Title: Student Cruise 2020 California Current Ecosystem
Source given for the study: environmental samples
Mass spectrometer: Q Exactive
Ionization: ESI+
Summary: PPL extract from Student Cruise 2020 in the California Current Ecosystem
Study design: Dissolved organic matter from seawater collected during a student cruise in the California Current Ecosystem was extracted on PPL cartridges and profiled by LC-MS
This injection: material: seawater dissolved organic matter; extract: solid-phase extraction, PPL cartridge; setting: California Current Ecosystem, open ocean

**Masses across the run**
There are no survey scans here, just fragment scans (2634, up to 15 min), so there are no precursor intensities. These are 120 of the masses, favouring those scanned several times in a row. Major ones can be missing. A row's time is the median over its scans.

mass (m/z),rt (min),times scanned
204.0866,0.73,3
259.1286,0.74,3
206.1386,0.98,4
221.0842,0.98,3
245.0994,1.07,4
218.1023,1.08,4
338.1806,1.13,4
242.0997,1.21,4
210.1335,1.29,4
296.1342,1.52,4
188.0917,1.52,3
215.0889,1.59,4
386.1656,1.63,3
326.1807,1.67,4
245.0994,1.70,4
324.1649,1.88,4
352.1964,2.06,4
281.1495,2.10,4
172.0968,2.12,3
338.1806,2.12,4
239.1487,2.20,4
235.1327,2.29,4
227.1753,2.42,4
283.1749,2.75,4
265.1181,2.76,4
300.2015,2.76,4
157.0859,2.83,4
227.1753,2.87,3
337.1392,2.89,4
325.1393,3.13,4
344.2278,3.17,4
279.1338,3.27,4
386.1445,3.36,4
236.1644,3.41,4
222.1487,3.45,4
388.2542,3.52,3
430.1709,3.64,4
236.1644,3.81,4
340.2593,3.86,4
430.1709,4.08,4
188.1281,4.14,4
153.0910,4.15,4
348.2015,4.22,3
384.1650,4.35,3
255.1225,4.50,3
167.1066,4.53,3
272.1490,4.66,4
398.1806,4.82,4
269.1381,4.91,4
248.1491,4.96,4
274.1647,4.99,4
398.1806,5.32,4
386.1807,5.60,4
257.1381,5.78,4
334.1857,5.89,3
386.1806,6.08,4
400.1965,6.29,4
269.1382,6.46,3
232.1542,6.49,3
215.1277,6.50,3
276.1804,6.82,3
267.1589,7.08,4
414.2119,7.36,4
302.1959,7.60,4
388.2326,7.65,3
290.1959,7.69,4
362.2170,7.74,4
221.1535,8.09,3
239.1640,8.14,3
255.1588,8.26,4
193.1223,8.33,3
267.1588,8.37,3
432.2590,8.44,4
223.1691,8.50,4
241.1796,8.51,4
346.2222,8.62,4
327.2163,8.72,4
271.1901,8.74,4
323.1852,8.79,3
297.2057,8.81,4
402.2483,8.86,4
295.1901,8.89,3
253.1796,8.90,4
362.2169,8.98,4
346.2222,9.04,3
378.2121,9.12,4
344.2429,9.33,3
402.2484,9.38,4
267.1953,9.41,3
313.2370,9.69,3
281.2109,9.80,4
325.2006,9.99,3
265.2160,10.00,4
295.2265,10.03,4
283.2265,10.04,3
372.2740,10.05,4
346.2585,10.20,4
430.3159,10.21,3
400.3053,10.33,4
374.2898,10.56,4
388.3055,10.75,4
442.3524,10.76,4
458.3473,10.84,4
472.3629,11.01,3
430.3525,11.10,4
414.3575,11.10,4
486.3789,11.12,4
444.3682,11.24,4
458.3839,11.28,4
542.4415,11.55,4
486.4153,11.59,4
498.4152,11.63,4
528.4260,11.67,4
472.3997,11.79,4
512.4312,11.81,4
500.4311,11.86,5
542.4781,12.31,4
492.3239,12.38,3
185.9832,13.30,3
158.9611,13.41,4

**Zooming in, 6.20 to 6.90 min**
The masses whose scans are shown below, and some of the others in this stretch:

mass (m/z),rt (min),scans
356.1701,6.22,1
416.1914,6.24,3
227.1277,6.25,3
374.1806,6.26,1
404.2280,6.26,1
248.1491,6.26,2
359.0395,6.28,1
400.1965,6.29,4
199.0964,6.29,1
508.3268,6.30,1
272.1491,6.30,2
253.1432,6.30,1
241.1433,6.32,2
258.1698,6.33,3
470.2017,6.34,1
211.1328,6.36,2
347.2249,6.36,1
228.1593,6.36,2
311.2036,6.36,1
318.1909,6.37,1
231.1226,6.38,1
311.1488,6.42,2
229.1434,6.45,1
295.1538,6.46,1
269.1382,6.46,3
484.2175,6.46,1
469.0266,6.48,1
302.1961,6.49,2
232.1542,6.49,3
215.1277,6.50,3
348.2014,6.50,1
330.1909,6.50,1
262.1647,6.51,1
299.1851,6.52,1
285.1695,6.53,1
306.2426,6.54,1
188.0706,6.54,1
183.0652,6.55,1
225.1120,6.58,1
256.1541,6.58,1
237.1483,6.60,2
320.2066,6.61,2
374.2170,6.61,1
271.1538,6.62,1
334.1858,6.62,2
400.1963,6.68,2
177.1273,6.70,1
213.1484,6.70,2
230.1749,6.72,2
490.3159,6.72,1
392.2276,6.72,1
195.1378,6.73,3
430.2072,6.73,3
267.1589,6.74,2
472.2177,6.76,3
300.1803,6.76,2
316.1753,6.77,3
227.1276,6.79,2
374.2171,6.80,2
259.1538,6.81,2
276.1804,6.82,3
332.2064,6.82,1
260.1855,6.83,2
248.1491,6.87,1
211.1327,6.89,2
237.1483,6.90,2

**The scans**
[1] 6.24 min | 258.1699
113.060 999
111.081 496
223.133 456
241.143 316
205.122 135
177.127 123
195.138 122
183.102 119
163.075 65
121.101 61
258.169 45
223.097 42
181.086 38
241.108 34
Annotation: The ion is C13H24NO4+.
Annotated peaks: 258.169 C13H24NO4+ (precursor) | 241.143 C13H21O4+ (loss of NH3) | 223.133 C13H19O3+ (loss of H2O + NH3) | 205.122 C13H17O2+ (loss of 2 H2O + NH3) | 195.138 C12H19O2+ (loss of CH5NO2) | 183.102 C10H15O3+ (loss of C3H9NO) | 177.127 C12H17O+ | 163.075 C10H11O2+ | 113.060 C6H9O2+ | 111.081 C7H11O+

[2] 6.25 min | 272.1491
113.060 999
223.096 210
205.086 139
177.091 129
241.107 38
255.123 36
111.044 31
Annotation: The ion is C13H22NO5+.
Annotated peaks: 223.096 C12H15O4+ | 205.086 C12H13O3+ | 177.091 C11H13O2+ | 113.060 C6H9O2+

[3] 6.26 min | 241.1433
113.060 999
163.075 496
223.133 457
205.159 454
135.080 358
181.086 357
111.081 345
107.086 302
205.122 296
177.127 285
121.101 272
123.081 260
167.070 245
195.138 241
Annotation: The ion is C13H21O4+.
Annotated peaks: 223.133 C13H19O3+ (loss of H2O) | 205.122 C13H17O2+ (loss of 2 H2O) | 195.138 C12H19O2+ (loss of CH2O2) | 181.086 C10H13O3+ (loss of C3H8O) | 177.127 C12H17O+ (loss of CH2O2 + H2O) | 167.070 C9H11O3+ (loss of C4H10O) | 163.075 C10H11O2+ | 135.080 C9H11O+ | 113.060 C6H9O2+ | 111.081 C7H11O+ | 107.086 C8H11+

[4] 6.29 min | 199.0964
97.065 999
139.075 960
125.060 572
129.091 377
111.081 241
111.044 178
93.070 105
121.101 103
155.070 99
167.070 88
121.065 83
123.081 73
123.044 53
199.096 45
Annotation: The ion is C10H15O4+.
Annotated peaks: 199.096 C10H15O4+ (precursor) | 167.070 C9H11O3+ (loss of CH4O) | 155.070 C8H11O3+ (loss of C2H4O) | 139.075 C8H11O2+ (loss of C2H4O2) | 129.091 C7H13O2+ (loss of C3H2O2) | 125.060 C7H9O2+ (loss of C3H6O2) | 123.044 C7H7O2+ (loss of C3H8O2) | 121.065 C8H9O+ (loss of C2H6O3) | 111.081 C7H11O+ (loss of C3H4O3) | 111.044 C6H7O2+ (loss of C4H8O2) | 97.065 C6H9O+ | 93.070 C7H9+

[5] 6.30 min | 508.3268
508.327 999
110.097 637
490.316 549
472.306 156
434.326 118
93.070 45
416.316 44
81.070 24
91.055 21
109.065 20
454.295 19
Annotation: The ion is C28H46NO7+.
Annotated peaks: 508.327 C28H46NO7+ (precursor) | 490.316 C28H44NO6+ (loss of H2O) | 472.306 C28H42NO5+ (loss of 2 H2O) | 434.326 C26H44NO4+ (loss of C2H2O3) | 416.316 C26H42NO3+ (loss of C2H4O4) | 110.097 C7H12N+ | 93.070 C7H9+

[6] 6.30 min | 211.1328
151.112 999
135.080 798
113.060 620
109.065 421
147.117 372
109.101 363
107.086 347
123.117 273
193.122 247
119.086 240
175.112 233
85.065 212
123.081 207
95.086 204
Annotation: The ion is C12H19O3+.
Annotated peaks: 193.122 C12H17O2+ (loss of H2O) | 175.112 C12H15O+ (loss of 2 H2O) | 151.112 C10H15O+ (loss of C2H4O2) | 147.117 C11H15+ (loss of CH2O2 + H2O) | 135.080 C9H11O+ (loss of C3H8O2) | 123.117 C9H15+ (loss of C3H4O3) | 119.086 C9H11+ (loss of C3H8O3) | 113.060 C6H9O2+ (loss of C6H10O) | 109.101 C8H13+ | 109.065 C7H9O+ | 107.086 C8H11+ | 95.086 C7H11+ | 85.065 C5H9O+

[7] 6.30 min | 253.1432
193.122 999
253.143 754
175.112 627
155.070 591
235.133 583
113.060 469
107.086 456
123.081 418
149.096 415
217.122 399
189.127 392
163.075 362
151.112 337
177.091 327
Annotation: The ion is C14H21O4+.
Annotated peaks: 253.143 C14H21O4+ (precursor) | 235.133 C14H19O3+ (loss of H2O) | 217.122 C14H17O2+ (loss of 2 H2O) | 193.122 C12H17O2+ (loss of C2H4O2) | 189.127 C13H17O+ (loss of CH2O2 + H2O) | 177.091 C11H13O2+ (loss of C3H8O2) | 175.112 C12H15O+ (loss of C2H6O3) | 163.075 C10H11O2+ (loss of C4H10O2) | 155.070 C8H11O3+ (loss of C6H10O) | 151.112 C10H15O+ | 149.096 C10H13O+ | 113.060 C6H9O2+ | 107.086 C8H11+

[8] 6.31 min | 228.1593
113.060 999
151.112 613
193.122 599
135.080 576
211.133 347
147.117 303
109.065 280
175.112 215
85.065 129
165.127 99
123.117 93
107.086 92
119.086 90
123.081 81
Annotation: The ion is C12H22NO3+.
Annotated peaks: 211.133 C12H19O3+ (loss of NH3) | 193.122 C12H17O2+ (loss of H2O + NH3) | 175.112 C12H15O+ (loss of 2 H2O + NH3) | 165.127 C11H17O+ (loss of CH5NO2) | 151.112 C10H15O+ (loss of C2H7NO2) | 147.117 C11H15+ | 135.080 C9H11O+ | 123.117 C9H15+ | 119.086 C9H11+ | 113.060 C6H9O2+ | 109.065 C7H9O+ | 107.086 C8H11+ | 85.065 C5H9O+

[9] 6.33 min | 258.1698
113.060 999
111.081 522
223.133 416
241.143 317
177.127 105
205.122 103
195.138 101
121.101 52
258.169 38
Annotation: The ion is C13H24NO4+. Likely class: Lactones.
Annotated peaks: 258.169 C13H24NO4+ (precursor) | 241.143 C13H21O4+ (loss of NH3) | 223.133 C13H19O3+ (loss of H2O + NH3) | 205.122 C13H17O2+ (loss of 2 H2O + NH3) | 195.138 C12H19O2+ (loss of CH5NO2) | 177.127 C12H17O+ | 113.060 C6H9O2+ | 111.081 C7H11O+

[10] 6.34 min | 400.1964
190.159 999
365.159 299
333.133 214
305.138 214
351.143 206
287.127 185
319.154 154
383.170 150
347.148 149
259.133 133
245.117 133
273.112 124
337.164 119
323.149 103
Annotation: The ion is C19H30NO8+.
Annotated peaks: 383.170 C19H27O8+ (loss of NH3) | 365.159 C19H25O7+ (loss of H2O + NH3) | 351.143 C18H23O7+ | 347.148 C19H23O6+ (loss of 2 H2O + NH3) | 337.164 C18H25O6+ (loss of CH5NO2) | 333.133 C18H21O6+ | 323.149 C17H23O6+ (loss of C2H7NO2) | 319.154 C18H23O5+ | 305.138 C17H21O5+ | 287.127 C17H19O4+ | 273.112 C16H17O4+ | 259.133 C16H19O3+ | 190.159 C13H20N+

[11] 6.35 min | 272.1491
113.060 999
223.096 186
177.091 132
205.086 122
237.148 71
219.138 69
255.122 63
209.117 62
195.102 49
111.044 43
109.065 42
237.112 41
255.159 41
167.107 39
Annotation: The ion is C13H22NO5+.
Annotated peaks: 255.122 C13H19O5+ (loss of NH3) | 237.112 C13H17O4+ (loss of H2O + NH3) | 223.096 C12H15O4+ | 209.117 C12H17O3+ (loss of CH5NO2) | 205.086 C12H13O3+ | 195.102 C11H15O3+ (loss of C2H7NO2) | 177.091 C11H13O2+ | 113.060 C6H9O2+ | 111.044 C6H7O2+ | 109.065 C7H9O+

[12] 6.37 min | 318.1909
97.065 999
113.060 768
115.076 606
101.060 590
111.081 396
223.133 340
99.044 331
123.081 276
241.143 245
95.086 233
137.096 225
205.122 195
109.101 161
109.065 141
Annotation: The ion is C15H28NO6+.
Annotated peaks: 241.143 C13H21O4+ (loss of C2H7NO2) | 223.133 C13H19O3+ | 205.122 C13H17O2+ | 115.076 C6H11O2+ | 113.060 C6H9O2+ | 111.081 C7H11O+ | 109.101 C8H13+ | 109.065 C7H9O+ | 101.060 C5H9O2+ | 99.044 C5H7O2+ | 97.065 C6H9O+ | 95.086 C7H11+

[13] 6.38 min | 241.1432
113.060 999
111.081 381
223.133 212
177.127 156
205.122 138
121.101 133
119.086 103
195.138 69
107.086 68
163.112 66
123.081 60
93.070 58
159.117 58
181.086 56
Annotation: The ion is C13H21O4+.
Annotated peaks: 223.133 C13H19O3+ (loss of H2O) | 205.122 C13H17O2+ (loss of 2 H2O) | 195.138 C12H19O2+ (loss of CH2O2) | 181.086 C10H13O3+ (loss of C3H8O) | 177.127 C12H17O+ (loss of CH2O2 + H2O) | 163.112 C11H15O+ (loss of C2H6O3) | 159.117 C12H15+ | 119.086 C9H11+ | 113.060 C6H9O2+ | 111.081 C7H11O+ | 107.086 C8H11+ | 93.070 C7H9+

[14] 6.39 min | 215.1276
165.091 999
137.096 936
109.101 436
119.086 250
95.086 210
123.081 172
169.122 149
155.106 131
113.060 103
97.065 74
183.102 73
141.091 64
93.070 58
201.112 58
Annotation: The ion is C11H19O4+.
Annotated peaks: 201.112 C10H17O4+ (loss of CH2) | 183.102 C10H15O3+ (loss of CH4O) | 169.122 C10H17O2+ (loss of CH2O2) | 165.091 C10H13O2+ | 155.106 C9H15O2+ (loss of C2H4O2) | 141.091 C8H13O2+ (loss of C3H6O2) | 119.086 C9H11+ | 113.060 C6H9O2+ | 109.101 C8H13+ | 97.065 C6H9O+ | 95.086 C7H11+ | 93.070 C7H9+

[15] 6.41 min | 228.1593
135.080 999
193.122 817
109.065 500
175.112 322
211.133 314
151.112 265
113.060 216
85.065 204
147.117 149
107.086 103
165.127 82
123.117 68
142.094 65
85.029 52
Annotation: The ion is C12H22NO3+.
Annotated peaks: 211.133 C12H19O3+ (loss of NH3) | 193.122 C12H17O2+ (loss of H2O + NH3) | 175.112 C12H15O+ (loss of 2 H2O + NH3) | 165.127 C11H17O+ (loss of CH5NO2) | 151.112 C10H15O+ (loss of C2H7NO2) | 147.117 C11H15+ | 135.080 C9H11O+ | 123.117 C9H15+ | 113.060 C6H9O2+ | 109.065 C7H9O+ | 107.086 C8H11+ | 85.065 C5H9O+ | 85.029 C4H5O2+

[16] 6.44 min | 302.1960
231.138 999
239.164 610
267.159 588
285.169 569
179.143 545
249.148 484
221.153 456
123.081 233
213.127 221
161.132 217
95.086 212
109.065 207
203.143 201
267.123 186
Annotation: The ion is C15H28NO5+.
Annotated peaks: 285.169 C15H25O5+ (loss of NH3) | 267.159 C15H23O4+ (loss of H2O + NH3) | 249.148 C15H21O3+ (loss of 2 H2O + NH3) | 239.164 C14H23O3+ (loss of CH5NO2) | 231.138 C15H19O2+ | 221.153 C14H21O2+ | 213.127 C15H17O+ | 203.143 C14H19O+ | 179.143 C12H19O+ | 161.132 C12H17+ | 109.065 C7H9O+ | 95.086 C7H11+

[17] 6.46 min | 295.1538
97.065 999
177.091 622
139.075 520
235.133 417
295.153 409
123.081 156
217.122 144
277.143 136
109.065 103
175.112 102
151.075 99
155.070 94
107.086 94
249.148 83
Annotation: The ion is C16H23O5+.
Annotated peaks: 295.153 C16H23O5+ (precursor) | 277.143 C16H21O4+ (loss of H2O) | 249.148 C15H21O3+ (loss of CH2O2) | 235.133 C14H19O3+ (loss of C2H4O2) | 217.122 C14H17O2+ (loss of C2H6O3) | 177.091 C11H13O2+ | 175.112 C12H15O+ | 155.070 C8H11O3+ | 151.075 C9H11O2+ | 139.075 C8H11O2+ | 109.065 C7H9O+ | 107.086 C8H11+ | 97.065 C6H9O+

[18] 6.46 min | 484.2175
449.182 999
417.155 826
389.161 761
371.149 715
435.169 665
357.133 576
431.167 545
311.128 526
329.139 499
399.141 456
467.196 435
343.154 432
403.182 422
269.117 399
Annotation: Likely formula C23H30O10 ([M+NH4]+, ion C23H34NO10+).
Annotated peaks: 449.182 C23H29O9+ (loss of H2O + NH3) | 417.155 C22H25O8+ | 389.161 C21H25O7+ | 371.149 C21H23O6+ | 357.133 C20H21O6+ | 343.154 C20H23O5+

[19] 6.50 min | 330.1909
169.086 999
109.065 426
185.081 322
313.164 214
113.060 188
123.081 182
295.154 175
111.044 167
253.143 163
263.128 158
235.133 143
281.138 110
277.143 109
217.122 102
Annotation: Likely formula C16H24O6 ([M+NH4]+, ion C16H28NO6+).
Annotated peaks: 313.164 C16H25O6+ (loss of NH3) | 295.154 C16H23O5+ (loss of H2O + NH3) | 281.138 C15H21O5+ | 277.143 C16H21O4+ (loss of 2 H2O + NH3) | 263.128 C15H19O4+ | 253.143 C14H21O4+ (loss of C2H7NO2) | 235.133 C14H19O3+ | 217.122 C14H17O2+ | 185.081 C9H13O4+ | 169.086 C9H13O3+ | 113.060 C6H9O2+ | 111.044 C6H7O2+ | 109.065 C7H9O+

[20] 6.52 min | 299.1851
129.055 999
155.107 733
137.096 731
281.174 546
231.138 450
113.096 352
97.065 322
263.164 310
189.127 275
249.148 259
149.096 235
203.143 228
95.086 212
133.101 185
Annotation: The ion is C16H27O5+.
Annotated peaks: 281.174 C16H25O4+ (loss of H2O) | 263.164 C16H23O3+ (loss of 2 H2O) | 249.148 C15H21O3+ | 231.138 C15H19O2+ | 203.143 C14H19O+ | 189.127 C13H17O+ | 155.107 C9H15O2+ | 149.096 C10H13O+ | 129.055 C6H9O3+ | 113.096 C7H13O+ | 97.065 C6H9O+ | 95.086 C7H11+

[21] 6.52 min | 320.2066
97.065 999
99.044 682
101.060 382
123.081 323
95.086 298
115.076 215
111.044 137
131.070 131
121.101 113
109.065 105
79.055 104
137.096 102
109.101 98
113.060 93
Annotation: Likely formula C15H26O6 ([M+NH4]+, ion C15H30NO6+).
Annotated peaks: 131.070 C6H11O3+ | 115.076 C6H11O2+ | 113.060 C6H9O2+ | 111.044 C6H7O2+ | 109.101 C8H13+ | 109.065 C7H9O+ | 101.060 C5H9O2+ | 99.044 C5H7O2+ | 97.065 C6H9O+ | 95.086 C7H11+ | 79.055 C6H7+
Chance of each structure for C15H26O6 [M+NH4]+: CC1(C)OCC(C2OC(C)(C)OC2C2COC(C)(C)O2)O1 (0.22) | CC1(C)OCC(C2OC(C)(C)OC3COC(C)(C)OC32)O1 (0.04) | something else (0.74)

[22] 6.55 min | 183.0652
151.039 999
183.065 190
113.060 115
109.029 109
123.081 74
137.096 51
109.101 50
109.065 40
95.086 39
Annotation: The ion is C9H11O4+.
Annotated peaks: 183.065 C9H11O4+ (precursor) | 151.039 C8H7O3+ (loss of CH4O) | 113.060 C6H9O2+ (loss of C3H2O2) | 109.065 C7H9O+ (loss of C2H2O3) | 109.029 C6H5O2+ (loss of C3H6O2)

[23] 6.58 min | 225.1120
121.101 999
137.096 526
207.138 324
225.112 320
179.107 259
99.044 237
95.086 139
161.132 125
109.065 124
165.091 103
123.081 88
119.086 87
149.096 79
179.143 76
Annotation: Likely formula C12H16O4 ([M+H]+, ion C12H17O4+).
Annotated peaks: 225.112 C12H17O4+ (precursor) | 179.107 C11H15O2+ (loss of CH2O2) | 165.091 C10H13O2+ (loss of C2H4O2) | 149.096 C10H13O+ (loss of C2H4O3) | 119.086 C9H11+ | 109.065 C7H9O+ | 99.044 C5H7O2+ | 95.086 C7H11+

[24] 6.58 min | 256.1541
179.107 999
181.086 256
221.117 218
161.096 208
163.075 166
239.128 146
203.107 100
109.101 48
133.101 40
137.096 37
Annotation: The ion is C13H22NO4+.
Annotated peaks: 239.128 C13H19O4+ (loss of NH3) | 221.117 C13H17O3+ (loss of H2O + NH3) | 203.107 C13H15O2+ (loss of 2 H2O + NH3) | 181.086 C10H13O3+ (loss of C3H9NO) | 179.107 C11H15O2+ (loss of C2H7NO2) | 163.075 C10H11O2+ | 161.096 C11H13O+ | 109.101 C8H13+

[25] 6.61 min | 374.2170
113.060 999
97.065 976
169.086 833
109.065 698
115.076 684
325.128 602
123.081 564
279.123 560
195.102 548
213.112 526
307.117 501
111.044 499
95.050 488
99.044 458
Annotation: The ion is C18H32NO7+. Another ion of the same compound would help confirm this.
Annotated peaks: 279.123 C15H19O5+ | 213.112 C11H17O4+ | 195.102 C11H15O3+ | 169.086 C9H13O3+ | 115.076 C6H11O2+ | 113.060 C6H9O2+ | 111.044 C6H7O2+ | 109.065 C7H9O+ | 99.044 C5H7O2+ | 97.065 C6H9O+ | 95.050 C6H7O+

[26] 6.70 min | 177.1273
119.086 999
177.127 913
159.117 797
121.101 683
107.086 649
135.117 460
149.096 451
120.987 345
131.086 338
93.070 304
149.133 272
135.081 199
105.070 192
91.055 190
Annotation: The ion is C12H17O+.
Annotated peaks: 177.127 C12H17O+ (precursor) | 159.117 C12H15+ (loss of H2O) | 149.133 C11H17+ (loss of CO) | 149.096 C10H13O+ (loss of C2H4) | 135.117 C10H15+ (loss of C2H2O) | 135.081 C9H11O+ (loss of C3H6) | 131.086 C10H11+ (loss of C2H6O) | 119.086 C9H11+ (loss of C3H6O) | 107.086 C8H11+ (loss of C4H6O) | 105.070 C8H9+ (loss of C4H8O) | 93.070 C7H9+ (loss of C5H8O) | 91.055 C7H7+ (loss of C5H10O)

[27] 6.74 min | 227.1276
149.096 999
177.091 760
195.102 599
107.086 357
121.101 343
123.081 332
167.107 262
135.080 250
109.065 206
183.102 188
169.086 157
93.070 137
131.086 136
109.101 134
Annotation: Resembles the [M+H]+ spectrum of Methyl jasmonate (CCC=CCC1C(=O)CCC1CC(=O)OC, m/z 225.1485); the precursor differs by +O -CH2. Ion C12H19O4+, neutral C12H18O4. The scaffold is a hypothesis.
Annotated peaks: 195.102 C11H15O3+ (loss of CH4O) | 177.091 C11H13O2+ | 169.086 C9H13O3+ (loss of C3H6O) | 167.107 C10H15O2+ (loss of C2H4O2) | 149.096 C10H13O+ (loss of C2H6O3) | 135.080 C9H11O+ (loss of C3H8O3) | 131.086 C10H11+ | 109.101 C8H13+ | 109.065 C7H9O+ | 107.086 C8H11+ | 93.070 C7H9+

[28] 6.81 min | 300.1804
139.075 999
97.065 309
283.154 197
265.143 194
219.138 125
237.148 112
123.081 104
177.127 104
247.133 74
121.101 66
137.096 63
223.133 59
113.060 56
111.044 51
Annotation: Likely formula C15H22O5 ([M+NH4]+, ion C15H26NO5+).
Annotated peaks: 283.154 C15H23O5+ (loss of NH3) | 265.143 C15H21O4+ (loss of H2O + NH3) | 247.133 C15H19O3+ (loss of 2 H2O + NH3) | 237.148 C14H21O3+ (loss of CH5NO2) | 223.133 C13H19O3+ (loss of C2H7NO2) | 219.138 C14H19O2+ | 177.127 C12H17O+ | 139.075 C8H11O2+ | 113.060 C6H9O2+ | 111.044 C6H7O2+ | 97.065 C6H9O+

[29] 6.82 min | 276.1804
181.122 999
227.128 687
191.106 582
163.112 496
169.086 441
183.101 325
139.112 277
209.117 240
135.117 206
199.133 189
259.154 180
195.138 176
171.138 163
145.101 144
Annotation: The ion is C13H26NO5+.
Annotated peaks: 259.154 C13H23O5+ (loss of NH3) | 227.128 C12H19O4+ | 209.117 C12H17O3+ | 199.133 C11H19O3+ (loss of C2H7NO2) | 195.138 C12H19O2+ | 191.106 C12H15O2+ | 183.101 C10H15O3+ | 181.122 C11H17O2+ | 171.138 C10H19O2+ | 163.112 C11H15O+ | 145.101 C11H13+ | 139.112 C9H15O+ | 135.117 C10H15+

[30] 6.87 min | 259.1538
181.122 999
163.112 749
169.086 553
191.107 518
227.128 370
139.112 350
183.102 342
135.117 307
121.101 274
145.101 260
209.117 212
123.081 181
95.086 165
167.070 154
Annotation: The ion is C13H23O5+.
Annotated peaks: 227.128 C12H19O4+ (loss of CH4O) | 209.117 C12H17O3+ | 191.107 C12H15O2+ | 183.102 C10H15O3+ (loss of C3H8O2) | 181.122 C11H17O2+ (loss of C2H6O3) | 169.086 C9H13O3+ (loss of C4H10O2) | 163.112 C11H15O+ | 145.101 C11H13+ | 139.112 C9H15O+ | 135.117 C10H15+ | 95.086 C7H11+

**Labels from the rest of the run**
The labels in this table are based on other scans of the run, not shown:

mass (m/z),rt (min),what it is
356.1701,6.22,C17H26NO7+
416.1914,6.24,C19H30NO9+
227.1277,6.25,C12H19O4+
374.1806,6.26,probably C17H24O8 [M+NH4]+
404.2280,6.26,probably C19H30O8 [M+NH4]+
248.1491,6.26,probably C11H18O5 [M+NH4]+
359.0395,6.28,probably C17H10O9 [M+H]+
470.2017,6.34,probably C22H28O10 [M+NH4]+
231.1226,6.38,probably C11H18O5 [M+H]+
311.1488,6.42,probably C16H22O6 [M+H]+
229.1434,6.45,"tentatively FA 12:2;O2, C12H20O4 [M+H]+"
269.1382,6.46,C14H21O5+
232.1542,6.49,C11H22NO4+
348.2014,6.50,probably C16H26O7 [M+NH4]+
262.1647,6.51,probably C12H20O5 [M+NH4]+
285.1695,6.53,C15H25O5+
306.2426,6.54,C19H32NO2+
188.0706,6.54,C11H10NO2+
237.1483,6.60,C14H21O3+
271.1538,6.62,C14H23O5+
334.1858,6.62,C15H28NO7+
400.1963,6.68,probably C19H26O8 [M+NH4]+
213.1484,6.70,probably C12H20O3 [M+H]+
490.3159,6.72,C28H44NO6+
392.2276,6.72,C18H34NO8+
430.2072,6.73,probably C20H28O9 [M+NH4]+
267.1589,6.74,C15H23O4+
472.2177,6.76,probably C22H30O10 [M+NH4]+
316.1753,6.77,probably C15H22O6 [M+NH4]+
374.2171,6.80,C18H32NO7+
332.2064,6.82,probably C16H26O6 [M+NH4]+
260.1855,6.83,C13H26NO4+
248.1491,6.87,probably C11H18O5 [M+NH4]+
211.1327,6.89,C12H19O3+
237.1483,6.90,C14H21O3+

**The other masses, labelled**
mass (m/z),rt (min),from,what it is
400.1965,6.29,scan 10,C19H30NO8+
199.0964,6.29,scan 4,C10H15O4+
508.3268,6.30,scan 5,C28H46NO7+
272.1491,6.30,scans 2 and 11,C13H22NO5+
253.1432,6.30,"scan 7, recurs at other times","C14H21O4+ (perhaps background, or a peak's tail)"
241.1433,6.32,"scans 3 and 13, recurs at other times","C13H21O4+ (perhaps background, or a peak's tail)"
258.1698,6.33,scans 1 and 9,C13H24NO4+
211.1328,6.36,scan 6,C12H19O3+
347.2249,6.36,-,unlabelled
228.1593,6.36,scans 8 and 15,C12H22NO3+
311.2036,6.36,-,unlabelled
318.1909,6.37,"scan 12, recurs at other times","C15H28NO6+ (perhaps background, or a peak's tail)"
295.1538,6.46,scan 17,C16H23O5+
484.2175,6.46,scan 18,probably C23H30O10 [M+NH4]+
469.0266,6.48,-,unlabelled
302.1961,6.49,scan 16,C15H28NO5+
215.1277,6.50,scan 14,C11H19O4+
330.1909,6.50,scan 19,probably C16H24O6 [M+NH4]+
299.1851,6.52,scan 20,C16H27O5+
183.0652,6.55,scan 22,C9H11O4+
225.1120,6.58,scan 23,probably C12H16O4 [M+H]+
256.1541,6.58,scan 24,C13H22NO4+
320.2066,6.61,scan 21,probably C15H26O6 [M+NH4]+
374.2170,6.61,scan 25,probably C18H32NO7+
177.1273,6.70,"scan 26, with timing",probably [M+H-2H2O]+ of the molecule that gives 213.1484 (C12H20O3)
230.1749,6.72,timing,probably [M+NH4]+ of the molecule that gives 213.1484 (C12H20O3)
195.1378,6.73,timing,probably [M+H-H2O]+ of the molecule that gives 213.1484 (C12H20O3)
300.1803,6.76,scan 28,probably C15H22O5 [M+NH4]+
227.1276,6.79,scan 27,probably C12H18O4 [M+H]+
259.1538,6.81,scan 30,C13H23O5+
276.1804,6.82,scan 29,C13H26NO5+

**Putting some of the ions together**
- At 6.70 min, 4 masses probably come from one molecule, C12H20O3: 213.1484 [M+H]+, 230.1749 [M+NH4]+, 195.1378 [M+H-H2O]+ and 177.1273 [M+H-2H2O]+.